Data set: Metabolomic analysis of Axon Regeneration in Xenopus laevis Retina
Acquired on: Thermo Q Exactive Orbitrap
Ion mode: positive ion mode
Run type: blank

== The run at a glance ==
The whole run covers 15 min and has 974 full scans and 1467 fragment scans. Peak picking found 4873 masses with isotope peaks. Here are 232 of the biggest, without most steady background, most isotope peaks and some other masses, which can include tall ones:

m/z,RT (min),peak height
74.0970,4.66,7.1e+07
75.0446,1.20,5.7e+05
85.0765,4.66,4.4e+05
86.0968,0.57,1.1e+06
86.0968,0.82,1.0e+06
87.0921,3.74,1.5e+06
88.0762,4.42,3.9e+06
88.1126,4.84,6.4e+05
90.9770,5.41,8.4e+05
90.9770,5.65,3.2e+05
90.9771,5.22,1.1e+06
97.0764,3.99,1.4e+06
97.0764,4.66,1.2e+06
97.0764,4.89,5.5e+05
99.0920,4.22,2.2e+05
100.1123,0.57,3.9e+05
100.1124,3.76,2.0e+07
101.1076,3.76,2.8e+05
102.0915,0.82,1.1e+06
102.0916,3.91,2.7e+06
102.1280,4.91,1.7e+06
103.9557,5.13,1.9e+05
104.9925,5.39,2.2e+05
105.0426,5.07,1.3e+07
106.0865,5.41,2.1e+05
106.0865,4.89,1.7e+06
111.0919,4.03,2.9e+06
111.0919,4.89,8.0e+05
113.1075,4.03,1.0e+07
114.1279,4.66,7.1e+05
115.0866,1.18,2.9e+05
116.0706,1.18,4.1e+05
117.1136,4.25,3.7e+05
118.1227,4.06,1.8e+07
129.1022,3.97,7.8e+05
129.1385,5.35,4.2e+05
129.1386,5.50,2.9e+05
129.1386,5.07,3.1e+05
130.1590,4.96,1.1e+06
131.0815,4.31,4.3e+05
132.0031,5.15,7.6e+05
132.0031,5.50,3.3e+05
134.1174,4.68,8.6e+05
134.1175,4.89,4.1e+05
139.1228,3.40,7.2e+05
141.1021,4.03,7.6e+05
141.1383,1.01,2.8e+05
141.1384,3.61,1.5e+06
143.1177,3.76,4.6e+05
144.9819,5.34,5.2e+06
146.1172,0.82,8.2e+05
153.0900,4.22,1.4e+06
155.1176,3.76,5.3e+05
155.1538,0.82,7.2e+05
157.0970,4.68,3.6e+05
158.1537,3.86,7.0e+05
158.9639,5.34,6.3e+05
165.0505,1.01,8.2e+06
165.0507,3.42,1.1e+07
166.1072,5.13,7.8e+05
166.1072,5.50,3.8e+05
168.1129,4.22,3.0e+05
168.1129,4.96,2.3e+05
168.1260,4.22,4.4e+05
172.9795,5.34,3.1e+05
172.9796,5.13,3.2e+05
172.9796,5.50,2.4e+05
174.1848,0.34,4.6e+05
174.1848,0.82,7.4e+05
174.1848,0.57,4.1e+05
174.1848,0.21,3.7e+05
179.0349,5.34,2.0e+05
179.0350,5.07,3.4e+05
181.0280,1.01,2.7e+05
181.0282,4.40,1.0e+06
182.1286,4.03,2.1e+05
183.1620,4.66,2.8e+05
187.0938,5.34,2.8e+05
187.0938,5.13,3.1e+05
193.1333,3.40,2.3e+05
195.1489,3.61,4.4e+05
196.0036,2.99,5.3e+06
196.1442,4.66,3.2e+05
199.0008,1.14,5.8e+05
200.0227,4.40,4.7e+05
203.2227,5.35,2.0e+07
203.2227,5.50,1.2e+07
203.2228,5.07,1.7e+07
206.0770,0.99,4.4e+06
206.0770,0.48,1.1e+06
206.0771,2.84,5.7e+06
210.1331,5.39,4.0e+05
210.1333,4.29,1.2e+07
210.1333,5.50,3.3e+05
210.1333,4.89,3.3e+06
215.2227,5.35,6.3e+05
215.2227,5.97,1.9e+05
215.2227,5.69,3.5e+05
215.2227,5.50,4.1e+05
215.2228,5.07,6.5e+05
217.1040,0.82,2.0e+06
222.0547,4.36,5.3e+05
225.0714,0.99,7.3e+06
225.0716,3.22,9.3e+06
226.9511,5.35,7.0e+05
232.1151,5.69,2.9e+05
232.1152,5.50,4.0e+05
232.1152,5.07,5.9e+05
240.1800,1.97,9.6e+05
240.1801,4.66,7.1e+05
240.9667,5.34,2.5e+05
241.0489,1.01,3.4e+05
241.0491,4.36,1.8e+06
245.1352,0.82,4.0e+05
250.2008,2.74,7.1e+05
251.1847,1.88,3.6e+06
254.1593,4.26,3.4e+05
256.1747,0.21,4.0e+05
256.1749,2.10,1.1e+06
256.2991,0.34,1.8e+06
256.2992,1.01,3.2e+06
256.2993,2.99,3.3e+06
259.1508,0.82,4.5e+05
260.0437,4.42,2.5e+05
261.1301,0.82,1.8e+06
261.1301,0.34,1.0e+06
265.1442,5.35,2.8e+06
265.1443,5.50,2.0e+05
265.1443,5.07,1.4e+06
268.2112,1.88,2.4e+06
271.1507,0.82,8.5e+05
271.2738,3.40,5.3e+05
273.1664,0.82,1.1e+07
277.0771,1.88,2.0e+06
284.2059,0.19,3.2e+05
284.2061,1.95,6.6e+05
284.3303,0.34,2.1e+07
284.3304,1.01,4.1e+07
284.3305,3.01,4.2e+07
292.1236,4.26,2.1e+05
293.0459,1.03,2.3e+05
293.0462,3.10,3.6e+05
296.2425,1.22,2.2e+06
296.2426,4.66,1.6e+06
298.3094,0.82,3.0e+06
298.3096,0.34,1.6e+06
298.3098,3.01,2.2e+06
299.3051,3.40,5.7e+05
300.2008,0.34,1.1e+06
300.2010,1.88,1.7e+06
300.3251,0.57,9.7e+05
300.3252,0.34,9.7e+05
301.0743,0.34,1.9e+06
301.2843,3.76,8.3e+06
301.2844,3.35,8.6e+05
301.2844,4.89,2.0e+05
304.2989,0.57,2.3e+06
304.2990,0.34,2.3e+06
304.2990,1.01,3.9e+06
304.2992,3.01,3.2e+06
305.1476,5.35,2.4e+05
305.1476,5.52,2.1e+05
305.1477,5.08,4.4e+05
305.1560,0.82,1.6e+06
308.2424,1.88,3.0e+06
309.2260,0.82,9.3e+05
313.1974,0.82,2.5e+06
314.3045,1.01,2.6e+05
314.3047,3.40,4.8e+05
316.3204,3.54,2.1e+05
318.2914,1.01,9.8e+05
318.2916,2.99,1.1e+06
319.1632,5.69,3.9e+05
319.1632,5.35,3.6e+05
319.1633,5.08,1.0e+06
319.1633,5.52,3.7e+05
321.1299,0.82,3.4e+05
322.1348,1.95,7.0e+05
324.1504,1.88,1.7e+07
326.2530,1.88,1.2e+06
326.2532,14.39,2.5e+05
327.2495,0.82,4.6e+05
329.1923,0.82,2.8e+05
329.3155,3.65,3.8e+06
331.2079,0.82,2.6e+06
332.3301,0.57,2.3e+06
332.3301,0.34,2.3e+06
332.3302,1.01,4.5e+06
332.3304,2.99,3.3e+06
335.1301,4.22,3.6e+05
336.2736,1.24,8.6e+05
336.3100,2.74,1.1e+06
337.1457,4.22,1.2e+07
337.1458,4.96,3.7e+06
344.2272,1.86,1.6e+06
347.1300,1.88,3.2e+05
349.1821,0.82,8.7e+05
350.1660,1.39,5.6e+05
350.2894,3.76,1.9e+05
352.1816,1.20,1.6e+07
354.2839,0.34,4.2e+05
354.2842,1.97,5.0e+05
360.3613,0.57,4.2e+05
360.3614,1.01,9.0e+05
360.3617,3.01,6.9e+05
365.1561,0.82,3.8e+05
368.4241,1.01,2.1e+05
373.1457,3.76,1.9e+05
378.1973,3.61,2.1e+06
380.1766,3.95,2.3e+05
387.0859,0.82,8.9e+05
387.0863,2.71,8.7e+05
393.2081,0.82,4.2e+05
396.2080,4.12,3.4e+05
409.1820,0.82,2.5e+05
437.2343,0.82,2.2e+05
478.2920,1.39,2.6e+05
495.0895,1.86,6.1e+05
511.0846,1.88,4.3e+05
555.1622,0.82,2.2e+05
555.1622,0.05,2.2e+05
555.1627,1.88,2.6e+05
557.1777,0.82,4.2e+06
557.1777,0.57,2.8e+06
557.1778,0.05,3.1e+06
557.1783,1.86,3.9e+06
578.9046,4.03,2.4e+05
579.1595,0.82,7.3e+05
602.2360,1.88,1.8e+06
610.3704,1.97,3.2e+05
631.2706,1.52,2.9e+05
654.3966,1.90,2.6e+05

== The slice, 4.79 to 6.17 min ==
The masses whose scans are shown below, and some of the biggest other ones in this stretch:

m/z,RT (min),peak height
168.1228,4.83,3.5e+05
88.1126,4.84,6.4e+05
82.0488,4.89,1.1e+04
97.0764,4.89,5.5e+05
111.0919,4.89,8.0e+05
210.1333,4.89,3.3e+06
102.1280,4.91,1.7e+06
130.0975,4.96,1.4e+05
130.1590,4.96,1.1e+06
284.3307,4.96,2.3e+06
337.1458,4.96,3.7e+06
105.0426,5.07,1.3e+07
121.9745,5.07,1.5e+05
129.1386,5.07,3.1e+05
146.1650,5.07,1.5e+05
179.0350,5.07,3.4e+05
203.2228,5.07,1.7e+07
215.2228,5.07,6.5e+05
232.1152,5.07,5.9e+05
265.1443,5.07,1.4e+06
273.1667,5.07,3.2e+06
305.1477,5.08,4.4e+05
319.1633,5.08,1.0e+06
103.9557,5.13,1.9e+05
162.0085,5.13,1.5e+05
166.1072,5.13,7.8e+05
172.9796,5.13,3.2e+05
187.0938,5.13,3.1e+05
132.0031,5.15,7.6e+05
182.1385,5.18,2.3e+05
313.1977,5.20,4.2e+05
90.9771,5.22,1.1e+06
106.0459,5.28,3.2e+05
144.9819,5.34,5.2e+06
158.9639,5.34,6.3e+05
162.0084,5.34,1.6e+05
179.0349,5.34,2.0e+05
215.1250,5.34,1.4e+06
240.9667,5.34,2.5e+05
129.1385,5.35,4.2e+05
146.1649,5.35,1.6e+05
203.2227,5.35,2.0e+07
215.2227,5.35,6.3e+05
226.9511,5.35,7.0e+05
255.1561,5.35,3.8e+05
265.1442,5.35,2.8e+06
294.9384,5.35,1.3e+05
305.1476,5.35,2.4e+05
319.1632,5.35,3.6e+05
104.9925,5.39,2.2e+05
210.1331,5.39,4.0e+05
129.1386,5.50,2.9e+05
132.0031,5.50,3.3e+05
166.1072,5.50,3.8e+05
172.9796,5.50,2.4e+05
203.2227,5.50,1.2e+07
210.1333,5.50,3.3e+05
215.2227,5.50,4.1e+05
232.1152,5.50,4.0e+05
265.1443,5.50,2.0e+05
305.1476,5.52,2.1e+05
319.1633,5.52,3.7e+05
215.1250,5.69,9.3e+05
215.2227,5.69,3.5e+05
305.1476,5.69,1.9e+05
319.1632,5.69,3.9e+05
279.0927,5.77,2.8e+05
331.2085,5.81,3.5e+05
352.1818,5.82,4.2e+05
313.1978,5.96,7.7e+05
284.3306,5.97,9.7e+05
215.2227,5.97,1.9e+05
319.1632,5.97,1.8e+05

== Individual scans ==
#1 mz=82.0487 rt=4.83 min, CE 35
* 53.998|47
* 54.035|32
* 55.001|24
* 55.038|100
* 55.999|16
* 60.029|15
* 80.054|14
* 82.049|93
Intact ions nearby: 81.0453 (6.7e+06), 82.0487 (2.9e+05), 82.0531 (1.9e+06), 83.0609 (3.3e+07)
Mass differences fit HCN to 55.038. No confident formula. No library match. The spectrum may be mixed.

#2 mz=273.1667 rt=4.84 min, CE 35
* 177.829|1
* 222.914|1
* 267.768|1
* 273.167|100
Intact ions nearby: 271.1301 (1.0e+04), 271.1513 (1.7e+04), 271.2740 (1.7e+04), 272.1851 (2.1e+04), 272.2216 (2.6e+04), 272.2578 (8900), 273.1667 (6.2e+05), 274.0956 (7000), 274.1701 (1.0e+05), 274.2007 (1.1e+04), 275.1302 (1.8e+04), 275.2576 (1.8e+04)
Ion formula C12H26NaO5+; adduct and structure open. This ion alone may not settle the call.

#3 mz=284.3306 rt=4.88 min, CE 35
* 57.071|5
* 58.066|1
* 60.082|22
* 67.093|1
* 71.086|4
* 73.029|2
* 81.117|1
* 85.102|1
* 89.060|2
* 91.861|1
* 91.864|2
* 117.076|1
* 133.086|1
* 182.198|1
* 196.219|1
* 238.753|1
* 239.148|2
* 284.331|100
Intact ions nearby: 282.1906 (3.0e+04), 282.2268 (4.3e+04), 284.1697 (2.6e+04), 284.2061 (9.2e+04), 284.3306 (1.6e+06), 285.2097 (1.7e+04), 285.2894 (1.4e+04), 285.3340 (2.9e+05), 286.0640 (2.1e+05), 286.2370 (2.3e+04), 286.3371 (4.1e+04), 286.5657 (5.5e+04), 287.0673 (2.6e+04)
[M]+ of C19H42N; a weak lead is cetrimonium, CCCCCCCCCCCCCCCC[N+](C)(C)C or something close to it. A better scan would help confirm this.
Assigned peaks:
- 57.071 C4H9+
- 58.066 C3H8N+
- 60.082 C3H10N+
- 71.086 C5H11+
- 85.102 C6H13+
- 284.331 precursor
Possible structures for C19H42N [M]+ (probability):
- cetrimonium, CCCCCCCCCCCCCCCC[N+](C)(C)C, p=0.46
- trimethyl(4,8,12-trimethyltridecyl)azanium, CC(C)CCCC(C)CCCC(C)CCC[N+](C)(C)C, p=0.08
- other, p=0.46

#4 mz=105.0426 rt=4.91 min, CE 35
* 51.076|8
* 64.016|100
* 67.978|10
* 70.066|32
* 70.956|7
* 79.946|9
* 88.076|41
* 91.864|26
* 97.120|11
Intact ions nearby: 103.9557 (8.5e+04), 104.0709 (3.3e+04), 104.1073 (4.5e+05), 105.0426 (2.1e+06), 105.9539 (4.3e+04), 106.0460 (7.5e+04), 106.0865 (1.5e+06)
No confident formula. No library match.

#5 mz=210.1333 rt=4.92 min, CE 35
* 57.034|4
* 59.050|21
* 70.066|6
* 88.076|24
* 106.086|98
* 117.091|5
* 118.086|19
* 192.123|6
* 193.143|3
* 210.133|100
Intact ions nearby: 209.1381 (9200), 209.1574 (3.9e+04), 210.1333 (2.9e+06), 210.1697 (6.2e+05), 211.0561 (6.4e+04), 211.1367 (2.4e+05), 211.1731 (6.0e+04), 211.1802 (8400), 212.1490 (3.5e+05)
Ion formula C8H20NO5+; adduct and structure open.
Assigned peaks:
- 57.034 C3H5O+
- 59.050 C3H7O+
- 70.066 C4H8N+
- 88.076 C4H10NO+
- 106.086 C4H12NO2+
- 117.091 C6H13O2+ (C2H7NO3 lost)
- 118.086 C5H12NO2+ (C3H8O3 lost)
- 192.123 C8H18NO4+ (H2O lost)
- 210.133 precursor

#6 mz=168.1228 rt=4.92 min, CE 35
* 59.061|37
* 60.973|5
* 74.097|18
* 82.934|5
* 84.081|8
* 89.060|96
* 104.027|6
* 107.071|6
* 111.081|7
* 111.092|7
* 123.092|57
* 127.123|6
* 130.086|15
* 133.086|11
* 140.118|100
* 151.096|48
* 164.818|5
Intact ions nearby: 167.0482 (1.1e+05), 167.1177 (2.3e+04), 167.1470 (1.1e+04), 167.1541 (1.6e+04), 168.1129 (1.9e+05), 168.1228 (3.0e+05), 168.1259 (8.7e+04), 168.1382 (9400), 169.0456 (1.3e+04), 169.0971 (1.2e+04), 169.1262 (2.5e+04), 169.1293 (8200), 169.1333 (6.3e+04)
Ion formula C6H18NO4+; adduct and structure open.

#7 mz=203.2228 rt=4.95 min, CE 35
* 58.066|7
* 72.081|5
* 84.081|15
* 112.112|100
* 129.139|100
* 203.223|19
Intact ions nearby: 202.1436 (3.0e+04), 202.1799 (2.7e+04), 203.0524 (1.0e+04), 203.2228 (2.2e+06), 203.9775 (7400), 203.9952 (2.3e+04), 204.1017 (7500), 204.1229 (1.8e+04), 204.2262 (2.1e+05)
C10H27N4+; most likely C10H26N4 as [M+H]+. No structure assigned. Class: Organonitrogen compounds.
Assigned peaks:
- 58.066 C3H8N+
- 72.081 C4H10N+
- 84.081 C5H10N+
- 129.139 C7H17N2+ (C3H10N2 lost)
- 203.223 precursor

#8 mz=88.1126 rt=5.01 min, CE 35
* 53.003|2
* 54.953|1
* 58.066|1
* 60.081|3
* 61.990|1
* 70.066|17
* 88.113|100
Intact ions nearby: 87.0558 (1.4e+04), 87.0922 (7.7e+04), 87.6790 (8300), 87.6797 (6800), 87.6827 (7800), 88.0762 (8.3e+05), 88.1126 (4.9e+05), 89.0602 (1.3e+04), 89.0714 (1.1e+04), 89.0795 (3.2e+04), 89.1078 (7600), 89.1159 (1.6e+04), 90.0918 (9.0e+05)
C5H14N+; most likely C5H13N as [M+H]+. No structure assigned. The spectrum may be mixed.

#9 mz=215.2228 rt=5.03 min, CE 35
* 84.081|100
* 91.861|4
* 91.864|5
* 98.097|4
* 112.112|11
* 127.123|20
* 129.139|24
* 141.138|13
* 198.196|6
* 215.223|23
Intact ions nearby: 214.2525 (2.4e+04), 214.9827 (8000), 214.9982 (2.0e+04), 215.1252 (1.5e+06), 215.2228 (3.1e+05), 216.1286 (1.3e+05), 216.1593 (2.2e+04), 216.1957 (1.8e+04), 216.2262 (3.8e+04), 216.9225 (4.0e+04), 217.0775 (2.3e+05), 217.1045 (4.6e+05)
C11H27N4+; most likely C11H26N4 as [M+H]+. No structure assigned. Class: Organonitrogen compounds.
Assigned peaks:
- 84.081 C5H10N+
- 112.112 C7H14N+
- 127.123 C7H15N2+ (C4H12N2 lost)
- 129.139 C7H17N2+ (C4H10N2 lost)
- 141.138 C8H17N2+ (C3H10N2 lost)
- 198.196 C11H24N3+ (NH3 lost)
- 215.223 precursor
Possible structures for C11H26N4 [M+H]+ (probability):
- C=NCCCNCCCCNCCCN, p=0.23
- 1,4,8,12-tetrazacyclopentadecane, C1CNCCCNCCNCCCNC1, p=0.06
- 1,4,7,11-tetrazacyclopentadecane, C1CCNCCNCCNCCCNC1, p=0.04
- other, p=0.67

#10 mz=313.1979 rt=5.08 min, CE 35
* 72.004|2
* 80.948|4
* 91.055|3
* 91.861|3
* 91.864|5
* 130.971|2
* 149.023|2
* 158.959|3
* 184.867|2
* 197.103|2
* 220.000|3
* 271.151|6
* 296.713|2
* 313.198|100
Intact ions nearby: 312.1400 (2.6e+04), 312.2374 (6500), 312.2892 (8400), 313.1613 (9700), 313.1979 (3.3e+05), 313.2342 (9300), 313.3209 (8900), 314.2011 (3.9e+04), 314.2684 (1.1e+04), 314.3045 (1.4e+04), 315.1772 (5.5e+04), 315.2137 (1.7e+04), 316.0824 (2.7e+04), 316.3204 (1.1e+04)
Ion formula C15H30NaO5+; adduct and structure open. This ion alone may not settle the call.

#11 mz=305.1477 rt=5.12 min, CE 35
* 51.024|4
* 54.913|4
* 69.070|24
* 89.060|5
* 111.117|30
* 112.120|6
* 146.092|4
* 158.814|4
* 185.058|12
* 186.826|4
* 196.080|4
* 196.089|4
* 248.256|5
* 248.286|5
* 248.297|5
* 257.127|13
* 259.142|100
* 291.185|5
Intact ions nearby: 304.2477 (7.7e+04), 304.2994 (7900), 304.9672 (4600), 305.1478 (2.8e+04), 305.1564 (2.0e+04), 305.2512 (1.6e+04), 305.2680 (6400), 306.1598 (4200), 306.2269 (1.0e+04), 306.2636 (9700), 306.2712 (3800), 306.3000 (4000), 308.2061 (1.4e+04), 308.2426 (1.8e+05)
Mass differences fit CH2O2 to 259.142. Low-mass fragments fit 111.117 C8H15+, 89.060 C4H9O2+, 69.070 C5H9+. No confident formula. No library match. The spectrum may be mixed.

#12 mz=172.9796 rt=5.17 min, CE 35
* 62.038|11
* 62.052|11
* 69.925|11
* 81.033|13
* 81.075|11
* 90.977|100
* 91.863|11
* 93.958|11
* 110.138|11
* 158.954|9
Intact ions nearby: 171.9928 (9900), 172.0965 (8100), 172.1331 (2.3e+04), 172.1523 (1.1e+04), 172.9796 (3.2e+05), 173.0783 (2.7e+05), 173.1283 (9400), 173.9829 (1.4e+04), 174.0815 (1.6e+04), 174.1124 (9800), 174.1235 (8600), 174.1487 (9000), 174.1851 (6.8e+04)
Likely salt cluster ion: C3H4O4Na3+. A better scan would help confirm this.

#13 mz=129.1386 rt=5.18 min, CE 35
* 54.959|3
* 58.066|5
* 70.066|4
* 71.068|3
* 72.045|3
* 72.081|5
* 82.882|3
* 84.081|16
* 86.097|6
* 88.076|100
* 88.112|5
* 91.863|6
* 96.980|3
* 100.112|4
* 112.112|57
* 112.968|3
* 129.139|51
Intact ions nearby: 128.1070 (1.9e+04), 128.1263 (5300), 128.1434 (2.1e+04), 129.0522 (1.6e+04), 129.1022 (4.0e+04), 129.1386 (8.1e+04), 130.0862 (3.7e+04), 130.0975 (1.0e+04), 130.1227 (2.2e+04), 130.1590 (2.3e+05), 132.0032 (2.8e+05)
This mass peaks at the same time as that of scan 7, whose fragments include this mass, so it may be a piece broken off in the ion source. Going by this scan only: Ion formula C7H17N2+; adduct and structure open. Possibly formed in the source.

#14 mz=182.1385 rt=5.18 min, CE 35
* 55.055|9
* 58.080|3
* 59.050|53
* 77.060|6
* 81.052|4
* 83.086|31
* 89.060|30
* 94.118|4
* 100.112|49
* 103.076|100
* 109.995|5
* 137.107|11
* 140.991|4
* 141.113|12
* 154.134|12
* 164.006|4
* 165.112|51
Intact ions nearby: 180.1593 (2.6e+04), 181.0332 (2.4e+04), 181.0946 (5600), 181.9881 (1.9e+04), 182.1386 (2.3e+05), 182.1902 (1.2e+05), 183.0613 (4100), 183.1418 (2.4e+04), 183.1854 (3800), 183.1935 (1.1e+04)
Ion formula C7H20NO4+; adduct and structure open. Class: Organooxygen compounds.
Assigned peaks:
- 55.055 C4H7+
- 59.050 C3H7O+
- 77.060 C3H9O2+
- 83.086 C6H11+
- 89.060 C4H9O2+
- 103.076 C5H11O2+
- 165.112 C7H17O4+ (NH3 lost)

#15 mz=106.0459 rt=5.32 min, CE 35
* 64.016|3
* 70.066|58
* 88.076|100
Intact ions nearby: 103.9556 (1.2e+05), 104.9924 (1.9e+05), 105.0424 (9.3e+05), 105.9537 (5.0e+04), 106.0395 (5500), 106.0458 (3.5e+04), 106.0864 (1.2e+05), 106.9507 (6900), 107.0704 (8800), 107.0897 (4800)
No confident formula. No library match. The spectrum may be mixed.

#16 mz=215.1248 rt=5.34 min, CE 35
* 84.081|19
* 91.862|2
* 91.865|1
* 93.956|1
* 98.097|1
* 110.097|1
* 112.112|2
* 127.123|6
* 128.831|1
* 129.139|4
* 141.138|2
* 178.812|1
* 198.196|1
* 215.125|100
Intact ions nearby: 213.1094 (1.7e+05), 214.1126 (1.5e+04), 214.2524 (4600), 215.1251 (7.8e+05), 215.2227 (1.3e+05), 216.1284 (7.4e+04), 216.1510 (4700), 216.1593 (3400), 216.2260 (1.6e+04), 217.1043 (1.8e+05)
Low-mass fragments fit 141.138 C8H17N2+. No confident formula. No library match.

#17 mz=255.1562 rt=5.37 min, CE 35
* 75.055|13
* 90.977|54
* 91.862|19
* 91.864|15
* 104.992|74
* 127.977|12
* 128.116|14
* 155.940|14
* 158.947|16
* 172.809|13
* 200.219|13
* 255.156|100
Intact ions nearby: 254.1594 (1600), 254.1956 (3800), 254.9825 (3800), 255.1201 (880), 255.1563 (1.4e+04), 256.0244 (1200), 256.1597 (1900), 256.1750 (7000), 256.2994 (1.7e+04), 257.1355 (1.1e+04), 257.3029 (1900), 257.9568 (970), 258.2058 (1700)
Ion formula probably C12H24NaO4+. This ion alone may not settle the call. Much of the strong signal is not assigned to this ion.

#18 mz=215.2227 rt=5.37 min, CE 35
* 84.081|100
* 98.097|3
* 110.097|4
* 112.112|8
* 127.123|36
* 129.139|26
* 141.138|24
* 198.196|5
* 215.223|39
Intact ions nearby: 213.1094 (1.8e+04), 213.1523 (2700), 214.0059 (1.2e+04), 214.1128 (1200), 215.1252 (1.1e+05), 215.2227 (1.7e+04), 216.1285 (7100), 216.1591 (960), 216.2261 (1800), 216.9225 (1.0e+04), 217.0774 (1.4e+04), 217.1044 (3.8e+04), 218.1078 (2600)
C11H27N4+; most likely C11H26N4 as [M+H]+. No structure assigned. Class: Organonitrogen compounds.
Assigned peaks:
- 84.081 C5H10N+
- 112.112 C7H14N+
- 127.123 C7H15N2+ (C4H12N2 lost)
- 129.139 C7H17N2+ (C4H10N2 lost)
- 141.138 C8H17N2+ (C3H10N2 lost)
- 198.196 C11H24N3+ (NH3 lost)
- 215.223 precursor
Possible structures for C11H26N4 [M+H]+ (probability):
- C=NCCCNCCCCNCCCN, p=0.23
- 1,4,8,12-tetrazacyclopentadecane, C1CNCCCNCCNCCCNC1, p=0.06
- 1,4,7,11-tetrazacyclopentadecane, C1CCNCCNCCNCCCNC1, p=0.04
- other, p=0.67

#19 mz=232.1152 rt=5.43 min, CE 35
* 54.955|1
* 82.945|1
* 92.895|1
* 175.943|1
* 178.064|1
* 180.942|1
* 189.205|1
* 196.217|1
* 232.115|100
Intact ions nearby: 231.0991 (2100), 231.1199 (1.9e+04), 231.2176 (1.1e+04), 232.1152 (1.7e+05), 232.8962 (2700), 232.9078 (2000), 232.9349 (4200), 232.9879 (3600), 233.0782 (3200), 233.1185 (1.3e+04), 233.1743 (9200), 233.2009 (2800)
Ion formula C8H19NNaO5+; adduct and structure open. This ion alone may not settle the call.

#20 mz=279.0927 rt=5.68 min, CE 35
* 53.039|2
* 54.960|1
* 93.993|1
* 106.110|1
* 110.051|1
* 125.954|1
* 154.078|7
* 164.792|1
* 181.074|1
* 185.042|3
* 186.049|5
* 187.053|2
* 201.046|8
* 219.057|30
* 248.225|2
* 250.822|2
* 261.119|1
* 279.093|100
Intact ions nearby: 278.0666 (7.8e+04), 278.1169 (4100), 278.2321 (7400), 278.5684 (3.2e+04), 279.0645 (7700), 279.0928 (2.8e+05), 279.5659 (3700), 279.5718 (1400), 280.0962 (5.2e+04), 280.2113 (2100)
Ion formula probably C18H16OP+.

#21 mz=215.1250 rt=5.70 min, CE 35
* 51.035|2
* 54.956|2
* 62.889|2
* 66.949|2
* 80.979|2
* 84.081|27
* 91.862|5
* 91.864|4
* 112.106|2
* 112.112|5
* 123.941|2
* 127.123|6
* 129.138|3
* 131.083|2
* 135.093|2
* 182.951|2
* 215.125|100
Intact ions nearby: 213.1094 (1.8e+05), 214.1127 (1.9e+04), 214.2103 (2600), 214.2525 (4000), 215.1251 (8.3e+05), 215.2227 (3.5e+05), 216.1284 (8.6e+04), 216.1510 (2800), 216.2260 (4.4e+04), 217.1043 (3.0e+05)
Low-mass fragments fit 112.112 C7H14N+. No confident formula. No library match.

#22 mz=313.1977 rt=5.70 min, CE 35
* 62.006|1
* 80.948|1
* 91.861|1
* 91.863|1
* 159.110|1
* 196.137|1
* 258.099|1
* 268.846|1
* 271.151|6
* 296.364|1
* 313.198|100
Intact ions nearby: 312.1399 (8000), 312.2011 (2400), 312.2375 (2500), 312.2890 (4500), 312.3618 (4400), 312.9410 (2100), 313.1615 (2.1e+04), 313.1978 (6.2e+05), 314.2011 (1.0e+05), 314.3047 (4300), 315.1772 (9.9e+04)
C15H30NaO5+; most likely C15H30O5 as [M+Na]+. No structure assigned. A better scan would help confirm this.
Assigned peaks:
- 271.151 C12H24NaO5+ (C3H6 lost)
- 313.198 precursor
Possible structures for C15H30O5 [M+Na]+ (probability):
- C=CCOCC(C)OCC(C)OCC(C)OCC(C)O, p=0.12
- C=CCOCCOCCOCCOCCOCCCC, p=0.03
- other, p=0.85

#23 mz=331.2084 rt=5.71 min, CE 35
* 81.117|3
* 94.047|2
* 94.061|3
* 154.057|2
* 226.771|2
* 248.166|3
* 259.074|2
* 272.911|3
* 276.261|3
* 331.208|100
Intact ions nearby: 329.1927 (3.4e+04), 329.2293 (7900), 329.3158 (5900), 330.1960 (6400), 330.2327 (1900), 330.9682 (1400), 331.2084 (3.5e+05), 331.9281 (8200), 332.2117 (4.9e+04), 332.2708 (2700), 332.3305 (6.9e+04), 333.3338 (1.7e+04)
Ion formula probably C15H32NaO6+. This ion alone may not settle the call.

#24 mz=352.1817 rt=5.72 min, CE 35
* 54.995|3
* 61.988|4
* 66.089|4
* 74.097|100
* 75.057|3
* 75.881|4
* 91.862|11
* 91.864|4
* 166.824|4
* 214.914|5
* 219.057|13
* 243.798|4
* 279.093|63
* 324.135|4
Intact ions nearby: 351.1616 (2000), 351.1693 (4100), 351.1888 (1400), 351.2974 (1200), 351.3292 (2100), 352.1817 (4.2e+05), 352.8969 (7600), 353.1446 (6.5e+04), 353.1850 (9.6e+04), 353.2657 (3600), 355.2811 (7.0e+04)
Low-mass fragments fit 74.097 C4H12N+. Formula candidates: C21H23FN3O+, score 0.21. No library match.

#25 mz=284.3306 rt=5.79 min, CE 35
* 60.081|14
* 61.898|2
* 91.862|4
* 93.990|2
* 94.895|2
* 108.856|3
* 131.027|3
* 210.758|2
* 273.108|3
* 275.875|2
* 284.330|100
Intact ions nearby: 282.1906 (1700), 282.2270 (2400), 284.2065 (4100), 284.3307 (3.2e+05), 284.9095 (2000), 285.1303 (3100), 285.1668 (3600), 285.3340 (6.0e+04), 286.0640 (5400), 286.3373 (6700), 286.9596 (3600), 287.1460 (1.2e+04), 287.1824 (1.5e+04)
[M]+ of C19H42N; a weak lead is cetrimonium, CCCCCCCCCCCCCCCC[N+](C)(C)C or something close to it.

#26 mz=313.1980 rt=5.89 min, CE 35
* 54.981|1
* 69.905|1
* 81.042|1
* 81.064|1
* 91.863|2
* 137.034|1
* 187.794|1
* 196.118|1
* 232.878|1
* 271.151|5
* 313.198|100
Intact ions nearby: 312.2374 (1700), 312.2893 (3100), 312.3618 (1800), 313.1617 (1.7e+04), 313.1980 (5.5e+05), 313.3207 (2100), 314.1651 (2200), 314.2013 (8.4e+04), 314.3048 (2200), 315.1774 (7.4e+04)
Ion formula probably C15H30NaO5+. A better scan would help confirm this.

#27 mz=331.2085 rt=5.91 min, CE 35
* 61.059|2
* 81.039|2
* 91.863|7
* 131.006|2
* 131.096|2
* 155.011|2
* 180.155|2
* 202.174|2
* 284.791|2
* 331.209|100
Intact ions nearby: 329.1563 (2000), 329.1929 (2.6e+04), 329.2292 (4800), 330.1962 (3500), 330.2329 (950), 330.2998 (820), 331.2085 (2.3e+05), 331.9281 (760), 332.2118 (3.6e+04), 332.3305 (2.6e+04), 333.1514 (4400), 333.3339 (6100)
Ion formula probably C15H32NaO6+. This ion alone may not settle the call.

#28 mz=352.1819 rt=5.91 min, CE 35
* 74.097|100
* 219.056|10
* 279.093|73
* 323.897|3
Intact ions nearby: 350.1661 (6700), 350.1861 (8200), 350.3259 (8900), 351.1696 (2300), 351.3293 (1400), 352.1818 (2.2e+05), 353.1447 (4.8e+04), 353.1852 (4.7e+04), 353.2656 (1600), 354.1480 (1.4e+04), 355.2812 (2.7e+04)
Low-mass fragments fit 74.097 C4H12N+. Formula candidates: C21H23FN3O+, score 0.28. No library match.

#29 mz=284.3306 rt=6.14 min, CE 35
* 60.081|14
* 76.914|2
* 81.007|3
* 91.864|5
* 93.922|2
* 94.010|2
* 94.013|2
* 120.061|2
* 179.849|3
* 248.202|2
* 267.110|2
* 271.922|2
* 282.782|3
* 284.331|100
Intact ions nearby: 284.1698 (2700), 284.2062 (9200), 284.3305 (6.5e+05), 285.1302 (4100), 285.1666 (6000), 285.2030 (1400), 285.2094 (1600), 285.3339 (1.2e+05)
Ion formula C19H42N+; adduct and structure open.

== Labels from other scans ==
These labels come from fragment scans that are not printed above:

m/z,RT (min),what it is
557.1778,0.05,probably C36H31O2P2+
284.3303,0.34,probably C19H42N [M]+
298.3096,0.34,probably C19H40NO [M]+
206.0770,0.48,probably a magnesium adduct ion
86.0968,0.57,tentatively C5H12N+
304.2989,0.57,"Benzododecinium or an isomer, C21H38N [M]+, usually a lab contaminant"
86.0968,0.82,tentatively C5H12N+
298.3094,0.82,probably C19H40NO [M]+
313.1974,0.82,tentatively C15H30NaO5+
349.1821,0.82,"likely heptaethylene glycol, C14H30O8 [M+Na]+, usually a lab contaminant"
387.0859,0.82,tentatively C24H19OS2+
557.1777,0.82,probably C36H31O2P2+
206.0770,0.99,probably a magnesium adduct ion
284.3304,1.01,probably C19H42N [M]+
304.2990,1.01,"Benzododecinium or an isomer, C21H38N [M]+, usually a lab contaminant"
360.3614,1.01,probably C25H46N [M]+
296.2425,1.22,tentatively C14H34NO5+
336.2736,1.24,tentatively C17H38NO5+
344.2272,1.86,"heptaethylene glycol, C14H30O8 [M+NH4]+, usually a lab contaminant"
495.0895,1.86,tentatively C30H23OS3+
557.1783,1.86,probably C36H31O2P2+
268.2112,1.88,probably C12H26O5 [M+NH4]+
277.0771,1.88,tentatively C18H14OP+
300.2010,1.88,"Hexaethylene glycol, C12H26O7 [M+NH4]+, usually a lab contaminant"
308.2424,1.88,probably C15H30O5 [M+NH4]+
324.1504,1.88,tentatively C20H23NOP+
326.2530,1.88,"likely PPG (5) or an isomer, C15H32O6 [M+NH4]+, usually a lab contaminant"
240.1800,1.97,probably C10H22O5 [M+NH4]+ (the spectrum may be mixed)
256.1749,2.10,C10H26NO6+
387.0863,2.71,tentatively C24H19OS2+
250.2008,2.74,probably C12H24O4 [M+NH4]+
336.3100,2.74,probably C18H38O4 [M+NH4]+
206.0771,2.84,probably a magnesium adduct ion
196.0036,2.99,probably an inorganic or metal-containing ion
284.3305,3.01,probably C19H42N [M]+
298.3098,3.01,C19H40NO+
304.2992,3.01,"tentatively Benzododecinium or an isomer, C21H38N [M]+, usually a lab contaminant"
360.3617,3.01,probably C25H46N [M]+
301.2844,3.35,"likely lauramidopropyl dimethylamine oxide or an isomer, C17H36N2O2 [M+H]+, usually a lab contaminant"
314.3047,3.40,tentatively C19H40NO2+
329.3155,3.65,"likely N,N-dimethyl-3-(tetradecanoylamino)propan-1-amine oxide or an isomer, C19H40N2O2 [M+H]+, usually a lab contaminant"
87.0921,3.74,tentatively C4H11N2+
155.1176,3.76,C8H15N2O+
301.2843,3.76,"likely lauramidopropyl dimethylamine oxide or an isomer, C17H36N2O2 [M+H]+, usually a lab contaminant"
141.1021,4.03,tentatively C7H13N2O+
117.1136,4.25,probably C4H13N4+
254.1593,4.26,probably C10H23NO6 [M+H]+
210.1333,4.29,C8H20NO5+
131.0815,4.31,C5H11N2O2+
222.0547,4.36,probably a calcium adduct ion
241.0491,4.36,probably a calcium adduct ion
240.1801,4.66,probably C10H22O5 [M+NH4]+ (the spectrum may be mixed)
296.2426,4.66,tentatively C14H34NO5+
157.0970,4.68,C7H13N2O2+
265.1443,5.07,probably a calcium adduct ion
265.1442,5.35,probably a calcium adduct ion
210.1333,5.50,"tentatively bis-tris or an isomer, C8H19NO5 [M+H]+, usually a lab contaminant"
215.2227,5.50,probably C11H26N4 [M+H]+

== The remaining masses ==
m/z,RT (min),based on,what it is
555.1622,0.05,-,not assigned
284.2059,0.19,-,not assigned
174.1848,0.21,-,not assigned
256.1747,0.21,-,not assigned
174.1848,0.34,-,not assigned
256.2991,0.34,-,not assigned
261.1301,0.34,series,"likely a PEG-type polymer or detergent, in a series with steps of C2H4O"
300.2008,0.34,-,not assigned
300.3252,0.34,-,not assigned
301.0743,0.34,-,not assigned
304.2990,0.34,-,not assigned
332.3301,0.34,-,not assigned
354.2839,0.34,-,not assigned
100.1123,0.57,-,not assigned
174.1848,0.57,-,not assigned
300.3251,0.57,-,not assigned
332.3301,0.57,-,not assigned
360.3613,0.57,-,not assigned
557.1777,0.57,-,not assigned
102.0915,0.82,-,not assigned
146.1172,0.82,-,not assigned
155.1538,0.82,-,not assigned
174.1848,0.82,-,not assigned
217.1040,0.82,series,"likely a PEG-type polymer or detergent, in a series with steps of C2H4O"
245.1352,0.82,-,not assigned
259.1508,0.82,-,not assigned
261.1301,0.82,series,"likely a PEG-type polymer or detergent, in a series with steps of C2H4O"
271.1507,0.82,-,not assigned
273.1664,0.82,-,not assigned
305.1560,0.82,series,"likely a PEG-type polymer or detergent, in a series with steps of C2H4O"
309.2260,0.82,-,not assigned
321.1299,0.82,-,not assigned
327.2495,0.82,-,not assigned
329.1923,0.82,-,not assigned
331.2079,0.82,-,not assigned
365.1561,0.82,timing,"probably [M+K]+ of the molecule that gives 349.1821 (likely heptaethylene glycol), usually a lab contaminant"
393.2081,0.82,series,"likely a PEG-type polymer or detergent, in a series with steps of C2H4O"
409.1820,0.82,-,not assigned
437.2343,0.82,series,"likely a PEG-type polymer or detergent, in a series with steps of C2H4O"
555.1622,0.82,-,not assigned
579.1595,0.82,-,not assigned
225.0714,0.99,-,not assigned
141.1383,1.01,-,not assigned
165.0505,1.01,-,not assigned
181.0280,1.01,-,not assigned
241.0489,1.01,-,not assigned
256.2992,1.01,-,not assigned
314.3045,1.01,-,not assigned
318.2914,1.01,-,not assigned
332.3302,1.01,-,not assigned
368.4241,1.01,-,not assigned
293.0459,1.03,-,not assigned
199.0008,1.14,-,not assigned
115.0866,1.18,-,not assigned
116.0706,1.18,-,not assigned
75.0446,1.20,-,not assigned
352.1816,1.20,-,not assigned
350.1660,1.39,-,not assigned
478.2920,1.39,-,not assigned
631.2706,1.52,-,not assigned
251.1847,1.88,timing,probably [M+H]+ of the molecule that gives 268.2112 (C12H26O5)
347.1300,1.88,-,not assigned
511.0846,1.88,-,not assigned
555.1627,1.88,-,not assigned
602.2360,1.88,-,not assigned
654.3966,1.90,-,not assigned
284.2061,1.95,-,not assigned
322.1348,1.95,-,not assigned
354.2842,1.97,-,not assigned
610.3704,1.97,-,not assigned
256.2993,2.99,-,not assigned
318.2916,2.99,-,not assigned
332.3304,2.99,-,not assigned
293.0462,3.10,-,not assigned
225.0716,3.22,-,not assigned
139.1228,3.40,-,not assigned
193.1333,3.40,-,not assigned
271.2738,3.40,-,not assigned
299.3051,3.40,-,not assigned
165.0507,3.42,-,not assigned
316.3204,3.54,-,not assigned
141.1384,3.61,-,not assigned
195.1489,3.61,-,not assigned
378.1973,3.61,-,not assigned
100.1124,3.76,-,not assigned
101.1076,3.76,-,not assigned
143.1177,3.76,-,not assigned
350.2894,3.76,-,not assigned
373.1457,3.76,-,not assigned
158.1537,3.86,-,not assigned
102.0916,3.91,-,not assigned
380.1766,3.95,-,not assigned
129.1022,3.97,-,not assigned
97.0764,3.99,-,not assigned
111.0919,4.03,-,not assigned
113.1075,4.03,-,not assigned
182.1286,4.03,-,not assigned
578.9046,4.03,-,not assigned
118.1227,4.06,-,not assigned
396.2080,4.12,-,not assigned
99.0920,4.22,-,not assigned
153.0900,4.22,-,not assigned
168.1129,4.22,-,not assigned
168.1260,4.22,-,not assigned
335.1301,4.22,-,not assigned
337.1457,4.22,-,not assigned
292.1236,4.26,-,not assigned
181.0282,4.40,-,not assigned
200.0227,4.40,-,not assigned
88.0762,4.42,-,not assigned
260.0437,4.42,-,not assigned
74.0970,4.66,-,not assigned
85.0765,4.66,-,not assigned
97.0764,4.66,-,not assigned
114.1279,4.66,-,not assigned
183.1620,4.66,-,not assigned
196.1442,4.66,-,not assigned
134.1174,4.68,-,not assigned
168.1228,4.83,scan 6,probably C6H18NO4+
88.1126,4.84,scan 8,probably C5H13N [M+H]+ (the spectrum may be mixed)
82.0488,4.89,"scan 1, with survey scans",probably an isotope peak of 81.0446
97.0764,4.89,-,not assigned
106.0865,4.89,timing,probably an in-source fragment of the molecule that gives 210.1333 (C8H20NO5+)
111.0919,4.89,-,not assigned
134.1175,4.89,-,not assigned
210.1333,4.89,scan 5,C8H20NO5+
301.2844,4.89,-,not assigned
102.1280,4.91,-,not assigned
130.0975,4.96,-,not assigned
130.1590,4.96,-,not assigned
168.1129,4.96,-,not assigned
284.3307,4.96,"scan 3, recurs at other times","tentatively cetrimonium or an isomer, C19H42N [M]+, usually a lab contaminant (perhaps background, or a peak's tail)"
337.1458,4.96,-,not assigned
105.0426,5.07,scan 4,not assigned
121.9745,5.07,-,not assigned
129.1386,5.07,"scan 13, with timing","C7H17N2+, probably an in-source fragment of the molecule that gives 203.2228 (C10H26N4)"
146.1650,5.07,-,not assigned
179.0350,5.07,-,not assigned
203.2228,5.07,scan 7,probably C10H26N4 [M+H]+
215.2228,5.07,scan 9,probably C11H26N4 [M+H]+
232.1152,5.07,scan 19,probably C8H19NNaO5+
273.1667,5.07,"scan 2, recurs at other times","probably C12H26NaO5+ (perhaps background, or a peak's tail)"
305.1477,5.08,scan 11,not assigned
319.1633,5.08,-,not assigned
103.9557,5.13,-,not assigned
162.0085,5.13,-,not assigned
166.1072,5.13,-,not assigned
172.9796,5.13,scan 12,probably a salt cluster ion
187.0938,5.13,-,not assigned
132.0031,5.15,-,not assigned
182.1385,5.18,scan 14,C7H20NO4+
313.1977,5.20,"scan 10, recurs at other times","probably C15H30NaO5+ (perhaps background, or a peak's tail)"
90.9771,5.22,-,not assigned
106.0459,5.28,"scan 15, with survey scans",probably an isotope peak of 105.0426
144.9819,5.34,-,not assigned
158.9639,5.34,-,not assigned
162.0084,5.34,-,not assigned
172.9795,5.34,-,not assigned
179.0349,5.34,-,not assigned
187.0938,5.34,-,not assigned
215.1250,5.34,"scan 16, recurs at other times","not assigned (perhaps background, or a peak's tail)"
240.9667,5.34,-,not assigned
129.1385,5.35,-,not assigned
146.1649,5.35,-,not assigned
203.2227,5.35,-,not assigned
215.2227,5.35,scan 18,probably C11H26N4 [M+H]+
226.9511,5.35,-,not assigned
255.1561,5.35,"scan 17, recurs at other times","tentatively C12H24NaO4+ (the spectrum may be mixed) (perhaps background, or a peak's tail)"
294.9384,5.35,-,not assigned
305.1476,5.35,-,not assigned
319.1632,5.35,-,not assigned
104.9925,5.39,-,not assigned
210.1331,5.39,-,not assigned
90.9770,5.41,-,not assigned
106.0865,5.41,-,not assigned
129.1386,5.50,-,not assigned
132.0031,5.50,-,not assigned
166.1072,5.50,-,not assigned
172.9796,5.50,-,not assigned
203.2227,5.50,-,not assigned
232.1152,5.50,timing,"probably [M+Na]+ of the molecule that gives 210.1333 (tentatively bis-tris or an isomer), usually a lab contaminant"
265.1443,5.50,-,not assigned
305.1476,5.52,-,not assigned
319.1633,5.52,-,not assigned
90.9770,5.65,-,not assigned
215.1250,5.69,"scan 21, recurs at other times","not assigned (perhaps background, or a peak's tail)"
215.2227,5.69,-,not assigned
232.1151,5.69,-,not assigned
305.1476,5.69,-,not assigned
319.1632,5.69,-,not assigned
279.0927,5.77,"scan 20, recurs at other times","tentatively C18H16OP+ (perhaps background, or a peak's tail)"
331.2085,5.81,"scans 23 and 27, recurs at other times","tentatively C15H32NaO6+ (perhaps background, or a peak's tail)"
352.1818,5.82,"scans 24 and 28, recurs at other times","not assigned (perhaps background, or a peak's tail)"
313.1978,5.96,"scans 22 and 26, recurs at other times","probably C15H30O5 [M+Na]+ (perhaps background, or a peak's tail)"
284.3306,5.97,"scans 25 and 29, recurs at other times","tentatively cetrimonium or an isomer, C19H42N [M]+, usually a lab contaminant (perhaps background, or a peak's tail)"
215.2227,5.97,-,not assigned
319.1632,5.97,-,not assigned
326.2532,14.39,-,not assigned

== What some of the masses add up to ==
- At 0.82 min, 2 masses probably come from one molecule, likely heptaethylene glycol (C14H30O8), usually a lab contaminant: 349.1821 [M+Na]+ and 365.1561 [M+K]+.
- At 1.88 min, 2 masses probably come from one molecule, C12H26O5: 268.2112 [M+NH4]+ and 251.1847 [M+H]+.
- At 5.07 min, 2 masses probably come from one molecule, C10H26N4: 203.2228 [M+H]+ and 129.1386 fragment.
- At 5.50 min, 2 masses probably come from one molecule, tentatively bis-tris or an isomer (C8H19NO5), usually a lab contaminant: 210.1333 [M+H]+ and 232.1152 [M+Na]+.